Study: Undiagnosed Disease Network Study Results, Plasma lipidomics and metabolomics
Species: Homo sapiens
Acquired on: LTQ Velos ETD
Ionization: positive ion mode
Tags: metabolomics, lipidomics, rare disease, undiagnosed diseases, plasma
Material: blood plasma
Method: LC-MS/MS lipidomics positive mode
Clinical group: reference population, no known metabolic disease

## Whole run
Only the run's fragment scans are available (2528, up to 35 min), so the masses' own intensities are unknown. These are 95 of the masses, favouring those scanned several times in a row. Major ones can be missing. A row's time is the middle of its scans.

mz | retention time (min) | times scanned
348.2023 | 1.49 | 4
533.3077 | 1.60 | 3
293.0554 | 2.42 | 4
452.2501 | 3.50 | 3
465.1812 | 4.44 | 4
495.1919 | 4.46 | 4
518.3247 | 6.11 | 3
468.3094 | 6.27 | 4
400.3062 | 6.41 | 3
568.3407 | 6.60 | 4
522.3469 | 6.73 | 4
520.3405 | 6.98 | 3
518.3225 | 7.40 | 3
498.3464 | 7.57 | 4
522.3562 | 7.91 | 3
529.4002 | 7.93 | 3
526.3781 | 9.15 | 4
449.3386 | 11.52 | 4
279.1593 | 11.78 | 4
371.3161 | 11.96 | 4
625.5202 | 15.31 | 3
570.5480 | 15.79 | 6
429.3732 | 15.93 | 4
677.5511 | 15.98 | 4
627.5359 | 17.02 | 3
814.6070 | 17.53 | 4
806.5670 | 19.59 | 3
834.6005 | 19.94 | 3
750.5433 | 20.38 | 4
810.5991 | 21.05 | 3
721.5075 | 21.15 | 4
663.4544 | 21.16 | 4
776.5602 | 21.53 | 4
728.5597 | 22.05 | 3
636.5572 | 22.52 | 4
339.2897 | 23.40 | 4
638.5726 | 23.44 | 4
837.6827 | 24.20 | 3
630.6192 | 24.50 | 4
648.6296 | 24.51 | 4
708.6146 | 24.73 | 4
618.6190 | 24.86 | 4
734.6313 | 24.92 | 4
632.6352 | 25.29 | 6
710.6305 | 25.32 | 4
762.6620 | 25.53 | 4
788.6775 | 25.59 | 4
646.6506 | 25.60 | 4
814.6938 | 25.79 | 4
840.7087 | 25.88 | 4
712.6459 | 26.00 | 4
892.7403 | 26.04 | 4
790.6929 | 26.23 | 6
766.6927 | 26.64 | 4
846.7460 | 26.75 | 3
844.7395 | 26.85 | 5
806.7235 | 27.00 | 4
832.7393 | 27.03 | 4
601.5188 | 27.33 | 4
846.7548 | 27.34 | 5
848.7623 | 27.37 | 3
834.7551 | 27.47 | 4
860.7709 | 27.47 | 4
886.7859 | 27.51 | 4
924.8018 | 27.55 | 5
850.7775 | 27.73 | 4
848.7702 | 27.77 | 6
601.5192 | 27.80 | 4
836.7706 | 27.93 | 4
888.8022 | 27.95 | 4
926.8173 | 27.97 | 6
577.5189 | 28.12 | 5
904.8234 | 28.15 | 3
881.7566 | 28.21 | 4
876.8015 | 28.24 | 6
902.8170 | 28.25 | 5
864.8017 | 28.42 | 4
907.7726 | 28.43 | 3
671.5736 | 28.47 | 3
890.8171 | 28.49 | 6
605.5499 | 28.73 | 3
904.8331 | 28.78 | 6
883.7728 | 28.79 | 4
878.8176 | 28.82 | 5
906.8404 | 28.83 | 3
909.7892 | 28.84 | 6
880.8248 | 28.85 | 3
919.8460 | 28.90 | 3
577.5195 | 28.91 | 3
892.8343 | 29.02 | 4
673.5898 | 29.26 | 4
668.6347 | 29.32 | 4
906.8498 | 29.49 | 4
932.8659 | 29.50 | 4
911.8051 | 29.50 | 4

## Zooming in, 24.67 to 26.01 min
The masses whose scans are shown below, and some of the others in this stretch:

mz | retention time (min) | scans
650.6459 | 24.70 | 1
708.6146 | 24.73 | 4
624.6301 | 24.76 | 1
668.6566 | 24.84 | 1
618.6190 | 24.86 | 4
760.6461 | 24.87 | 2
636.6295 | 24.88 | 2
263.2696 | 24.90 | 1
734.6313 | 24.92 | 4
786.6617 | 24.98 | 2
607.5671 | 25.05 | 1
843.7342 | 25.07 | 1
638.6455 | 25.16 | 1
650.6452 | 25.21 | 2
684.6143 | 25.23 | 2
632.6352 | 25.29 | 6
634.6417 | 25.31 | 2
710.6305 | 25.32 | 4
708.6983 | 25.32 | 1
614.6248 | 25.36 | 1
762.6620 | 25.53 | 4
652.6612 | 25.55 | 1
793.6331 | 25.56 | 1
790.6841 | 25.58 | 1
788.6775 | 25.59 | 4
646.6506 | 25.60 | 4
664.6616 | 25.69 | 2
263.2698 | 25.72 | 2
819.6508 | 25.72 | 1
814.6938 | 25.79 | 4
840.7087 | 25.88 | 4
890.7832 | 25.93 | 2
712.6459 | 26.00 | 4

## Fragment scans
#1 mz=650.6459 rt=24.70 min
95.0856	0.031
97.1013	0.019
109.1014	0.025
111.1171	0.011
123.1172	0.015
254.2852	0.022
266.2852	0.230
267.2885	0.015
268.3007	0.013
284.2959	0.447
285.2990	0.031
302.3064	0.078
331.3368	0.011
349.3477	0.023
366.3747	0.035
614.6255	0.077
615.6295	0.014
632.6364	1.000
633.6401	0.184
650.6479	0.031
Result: A weak lead: Cer 42:1;O2, C42H83NO3, [M+H]+.
Peak assignments: 650.6479: C42H84NO3+ precursor | 632.6364: C42H82NO2+ (loss of H2O) | 614.6255: C42H80NO+ (loss of 2 H2O) | 302.3064: C18H40NO2+ | 284.2959: C18H38NO+ | 266.2852: C18H36N+

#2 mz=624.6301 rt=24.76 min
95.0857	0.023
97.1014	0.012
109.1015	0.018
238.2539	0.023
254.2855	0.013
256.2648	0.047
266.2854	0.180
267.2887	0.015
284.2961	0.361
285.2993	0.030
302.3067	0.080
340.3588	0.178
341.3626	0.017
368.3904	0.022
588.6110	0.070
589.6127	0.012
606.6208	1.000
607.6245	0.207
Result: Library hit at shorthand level: Cer 40:0;O2 | C40H81NO3 | [M+H]+. Compound class: ceramide.
Peak assignments: 606.6208: C40H80NO2+ (loss of H2O) | 588.6110: C40H78NO+ (loss of 2 H2O) | 368.3904: C24H50NO+ | 340.3588: C22H46NO+ | 302.3067: C18H40NO2+ | 284.2961: C18H38NO+ | 266.2854: C18H36N+ | 256.2648: C16H34NO+ | 254.2855: C17H36N+ | 238.2539: C16H32N+ | 109.1015: C8H13+ | 97.1014: C7H13+ | 95.0857: C7H11+

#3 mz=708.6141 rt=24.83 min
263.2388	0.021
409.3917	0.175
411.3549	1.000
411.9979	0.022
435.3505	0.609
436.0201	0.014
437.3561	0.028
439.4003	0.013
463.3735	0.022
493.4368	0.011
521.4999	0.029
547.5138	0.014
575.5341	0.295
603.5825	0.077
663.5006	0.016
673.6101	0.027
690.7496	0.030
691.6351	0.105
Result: Composition C43H82NO6+; not identified further.

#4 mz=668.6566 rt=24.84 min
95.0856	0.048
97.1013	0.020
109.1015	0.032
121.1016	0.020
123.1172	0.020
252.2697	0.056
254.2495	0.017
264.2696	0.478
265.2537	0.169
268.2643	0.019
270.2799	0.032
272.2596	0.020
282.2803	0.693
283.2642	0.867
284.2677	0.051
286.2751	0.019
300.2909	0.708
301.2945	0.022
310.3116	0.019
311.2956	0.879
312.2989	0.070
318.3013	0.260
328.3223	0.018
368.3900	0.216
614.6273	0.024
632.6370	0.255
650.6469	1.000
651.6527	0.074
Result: Probably Cer 42:0;O3, C42H85NO4, as [M+H]+.
Peak assignments: 650.6469: C42H84NO3+ (loss of H2O) | 632.6370: C42H82NO2+ (loss of 2 H2O) | 368.3900: C24H50NO+ | 318.3013: C18H40NO3+ | 311.2956: C20H39O2+ | 300.2909: C18H38NO2+ | 283.2642: C18H35O2+ | 282.2803: C18H36NO+ | 265.2537: C18H33O+ | 264.2696: C18H34N+ | 252.2697: C17H34N+ | 95.0856: C7H11+

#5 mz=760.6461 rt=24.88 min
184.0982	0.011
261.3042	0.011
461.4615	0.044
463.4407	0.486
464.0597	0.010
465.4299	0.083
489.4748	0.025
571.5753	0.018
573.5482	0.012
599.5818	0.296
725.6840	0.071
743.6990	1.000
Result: Best ion formula, uncertain: C47H86NO6+. This scan alone may not settle the call. Some main peaks are unassigned, so the spectrum may be mixed.

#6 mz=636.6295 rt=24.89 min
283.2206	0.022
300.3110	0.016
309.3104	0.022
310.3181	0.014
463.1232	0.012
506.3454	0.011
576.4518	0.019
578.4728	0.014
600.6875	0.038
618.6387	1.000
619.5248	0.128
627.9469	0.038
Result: Best ion formula, uncertain: C41H82NO3+. This scan alone may not settle the call. Some main peaks are unassigned, so the spectrum may be mixed.

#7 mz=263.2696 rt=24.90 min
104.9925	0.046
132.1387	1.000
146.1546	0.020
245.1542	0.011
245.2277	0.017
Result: Best ion formula, uncertain: C14H35N2O2+.
Peak assignments: 132.1387: C7H18NO+

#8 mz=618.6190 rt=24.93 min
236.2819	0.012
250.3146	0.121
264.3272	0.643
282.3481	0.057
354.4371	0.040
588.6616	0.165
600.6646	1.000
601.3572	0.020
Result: Composition C41H80NO2+; not identified further. This scan alone may not settle the call. Some main peaks are unassigned, so the spectrum may be mixed.

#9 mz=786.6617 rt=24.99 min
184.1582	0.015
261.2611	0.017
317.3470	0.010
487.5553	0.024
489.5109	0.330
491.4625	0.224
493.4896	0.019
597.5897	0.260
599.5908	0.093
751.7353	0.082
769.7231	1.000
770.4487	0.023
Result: Best ion formula, uncertain: C49H88NO6+. This scan alone may not settle the call. Some main peaks are unassigned, so the spectrum may be mixed.

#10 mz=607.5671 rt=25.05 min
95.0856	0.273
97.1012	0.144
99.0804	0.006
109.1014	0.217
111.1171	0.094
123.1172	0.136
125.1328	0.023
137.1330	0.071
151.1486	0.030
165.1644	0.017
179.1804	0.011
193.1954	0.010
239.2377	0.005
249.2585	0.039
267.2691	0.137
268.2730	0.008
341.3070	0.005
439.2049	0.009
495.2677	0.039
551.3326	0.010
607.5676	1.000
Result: Composition C39H75O4+; not identified further. Likely class: Glycerolipids.
Peak assignments: 607.5676: C39H75O4+ precursor | 267.2691: C18H35O+ | 249.2585: C18H33+ | 179.1804: C13H23+ | 165.1644: C12H21+ | 151.1486: C11H19+ | 137.1330: C10H17+ | 125.1328: C9H17+ | 123.1172: C9H15+ | 111.1171: C8H15+ | 109.1014: C8H13+ | 97.1012: C7H13+ | 95.0856: C7H11+

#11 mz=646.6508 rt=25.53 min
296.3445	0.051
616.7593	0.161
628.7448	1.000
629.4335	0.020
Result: Likely inorganic or metal-containing ion. This scan alone may not settle the call.

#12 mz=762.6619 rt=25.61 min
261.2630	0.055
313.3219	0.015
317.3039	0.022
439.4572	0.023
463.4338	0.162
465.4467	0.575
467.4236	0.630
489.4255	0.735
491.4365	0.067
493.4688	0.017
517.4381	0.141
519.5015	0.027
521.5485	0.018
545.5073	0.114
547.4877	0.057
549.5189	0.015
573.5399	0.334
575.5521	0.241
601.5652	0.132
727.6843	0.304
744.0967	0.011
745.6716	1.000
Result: Composition C47H88NO6+; not identified further. This scan alone may not settle the call. Some main peaks are unassigned, so the spectrum may be mixed.

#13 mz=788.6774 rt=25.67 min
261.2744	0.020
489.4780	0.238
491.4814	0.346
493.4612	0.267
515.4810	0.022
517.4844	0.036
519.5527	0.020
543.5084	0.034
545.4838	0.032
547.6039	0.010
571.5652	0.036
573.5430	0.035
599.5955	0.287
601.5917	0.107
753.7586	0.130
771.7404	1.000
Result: Best ion formula, uncertain: C49H90NO6+.

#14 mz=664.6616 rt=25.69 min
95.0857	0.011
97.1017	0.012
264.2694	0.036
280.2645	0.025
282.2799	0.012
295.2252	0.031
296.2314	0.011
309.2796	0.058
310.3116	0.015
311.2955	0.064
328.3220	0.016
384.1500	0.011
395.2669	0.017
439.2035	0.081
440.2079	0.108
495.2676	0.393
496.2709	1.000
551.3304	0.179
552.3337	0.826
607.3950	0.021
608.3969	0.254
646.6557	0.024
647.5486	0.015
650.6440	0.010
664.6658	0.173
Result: Best ion formula, uncertain: C43H86NO3+. Some main peaks are unassigned, so the spectrum may be mixed.

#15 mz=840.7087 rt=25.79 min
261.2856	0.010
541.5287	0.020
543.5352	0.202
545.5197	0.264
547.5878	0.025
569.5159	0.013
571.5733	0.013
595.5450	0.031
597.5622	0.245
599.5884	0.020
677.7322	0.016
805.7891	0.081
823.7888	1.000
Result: Best ion formula, uncertain: C53H94NO6+. This scan alone may not settle the call. Some main peaks are unassigned, so the spectrum may be mixed.

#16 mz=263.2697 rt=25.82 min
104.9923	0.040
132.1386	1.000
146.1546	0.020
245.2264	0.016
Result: Best ion formula, uncertain: C14H35N2O2+.
Peak assignments: 132.1386: C7H18NO+

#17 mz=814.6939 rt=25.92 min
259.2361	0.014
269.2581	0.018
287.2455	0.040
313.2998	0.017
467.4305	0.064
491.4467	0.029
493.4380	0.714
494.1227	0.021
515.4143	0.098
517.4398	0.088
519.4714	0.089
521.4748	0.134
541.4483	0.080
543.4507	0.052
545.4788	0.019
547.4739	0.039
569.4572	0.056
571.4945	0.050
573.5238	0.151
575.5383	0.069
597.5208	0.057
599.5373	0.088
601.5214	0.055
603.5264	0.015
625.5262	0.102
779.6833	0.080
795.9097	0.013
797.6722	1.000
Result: Best ion formula, uncertain: C51H92NO6+.

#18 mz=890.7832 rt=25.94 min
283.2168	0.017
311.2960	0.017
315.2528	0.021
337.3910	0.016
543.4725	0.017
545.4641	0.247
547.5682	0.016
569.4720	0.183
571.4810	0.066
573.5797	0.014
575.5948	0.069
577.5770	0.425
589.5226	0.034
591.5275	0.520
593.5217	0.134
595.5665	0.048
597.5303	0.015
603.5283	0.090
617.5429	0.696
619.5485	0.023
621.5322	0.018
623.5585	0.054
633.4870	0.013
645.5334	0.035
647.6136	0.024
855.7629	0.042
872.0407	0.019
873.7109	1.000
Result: Best ion formula, uncertain: C55H104NO7+. This scan alone may not settle the call.

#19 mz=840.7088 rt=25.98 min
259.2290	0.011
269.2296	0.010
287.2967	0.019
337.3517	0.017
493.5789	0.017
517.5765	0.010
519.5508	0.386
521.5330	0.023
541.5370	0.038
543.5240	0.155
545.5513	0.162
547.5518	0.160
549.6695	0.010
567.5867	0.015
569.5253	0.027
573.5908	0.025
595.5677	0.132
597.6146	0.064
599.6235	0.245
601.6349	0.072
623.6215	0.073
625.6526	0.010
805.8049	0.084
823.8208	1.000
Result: Best ion formula, uncertain: C53H94NO6+.

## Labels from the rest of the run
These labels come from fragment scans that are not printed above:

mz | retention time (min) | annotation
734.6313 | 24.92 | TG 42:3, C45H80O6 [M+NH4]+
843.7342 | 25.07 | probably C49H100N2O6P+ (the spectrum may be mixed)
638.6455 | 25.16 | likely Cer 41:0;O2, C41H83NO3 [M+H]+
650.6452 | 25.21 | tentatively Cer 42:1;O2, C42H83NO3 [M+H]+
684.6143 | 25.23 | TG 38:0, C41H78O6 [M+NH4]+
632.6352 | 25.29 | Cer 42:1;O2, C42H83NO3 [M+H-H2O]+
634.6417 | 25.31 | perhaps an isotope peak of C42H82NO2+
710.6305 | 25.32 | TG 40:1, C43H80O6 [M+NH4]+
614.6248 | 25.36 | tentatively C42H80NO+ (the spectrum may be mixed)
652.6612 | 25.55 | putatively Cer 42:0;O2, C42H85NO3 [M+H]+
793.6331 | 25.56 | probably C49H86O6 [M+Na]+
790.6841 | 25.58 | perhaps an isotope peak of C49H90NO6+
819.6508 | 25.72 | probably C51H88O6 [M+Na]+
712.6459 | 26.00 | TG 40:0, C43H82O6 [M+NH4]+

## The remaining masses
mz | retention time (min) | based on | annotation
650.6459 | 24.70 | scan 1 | tentatively Cer 42:1;O2, C42H83NO3 [M+H]+
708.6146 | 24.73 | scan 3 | probably C43H82NO6+
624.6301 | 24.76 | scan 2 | putatively Cer 40:0;O2, C40H81NO3 [M+H]+
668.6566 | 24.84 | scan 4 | likely Cer 42:0;O3, C42H85NO4 [M+H]+
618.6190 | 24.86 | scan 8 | probably C41H80NO2+ (the spectrum may be mixed)
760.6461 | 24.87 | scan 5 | tentatively C47H86NO6+ (the spectrum may be mixed)
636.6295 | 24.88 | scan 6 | tentatively C41H82NO3+ (the spectrum may be mixed)
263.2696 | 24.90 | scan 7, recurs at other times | tentatively C14H35N2O2+ (perhaps background, or a peak's tail)
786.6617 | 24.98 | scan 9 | tentatively C49H88NO6+ (the spectrum may be mixed)
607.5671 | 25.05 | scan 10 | C39H75O4+
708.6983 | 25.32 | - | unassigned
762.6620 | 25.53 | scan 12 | probably C47H88NO6+ (the spectrum may be mixed)
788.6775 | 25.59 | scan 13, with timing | probably [M+NH4]+ of the molecule that gives 793.6331 (C49H86O6)
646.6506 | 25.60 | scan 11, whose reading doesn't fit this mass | unassigned
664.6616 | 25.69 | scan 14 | tentatively C43H86NO3+ (the spectrum may be mixed)
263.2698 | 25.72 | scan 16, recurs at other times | tentatively C14H35N2O2+ (perhaps background, or a peak's tail)
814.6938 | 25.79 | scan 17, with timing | probably [M+NH4]+ of the molecule that gives 819.6508 (C51H88O6)
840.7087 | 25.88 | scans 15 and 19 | tentatively C53H94NO6+ (the spectrum may be mixed)
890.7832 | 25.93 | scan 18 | tentatively C55H104NO7+

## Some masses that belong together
- At 25.56 min, 2 masses probably come from one molecule, C49H86O6: 793.6331 [M+Na]+ and 788.6775 [M+NH4]+.
- At 25.72 min, 2 masses probably come from one molecule, C51H88O6: 819.6508 [M+Na]+ and 814.6938 [M+NH4]+.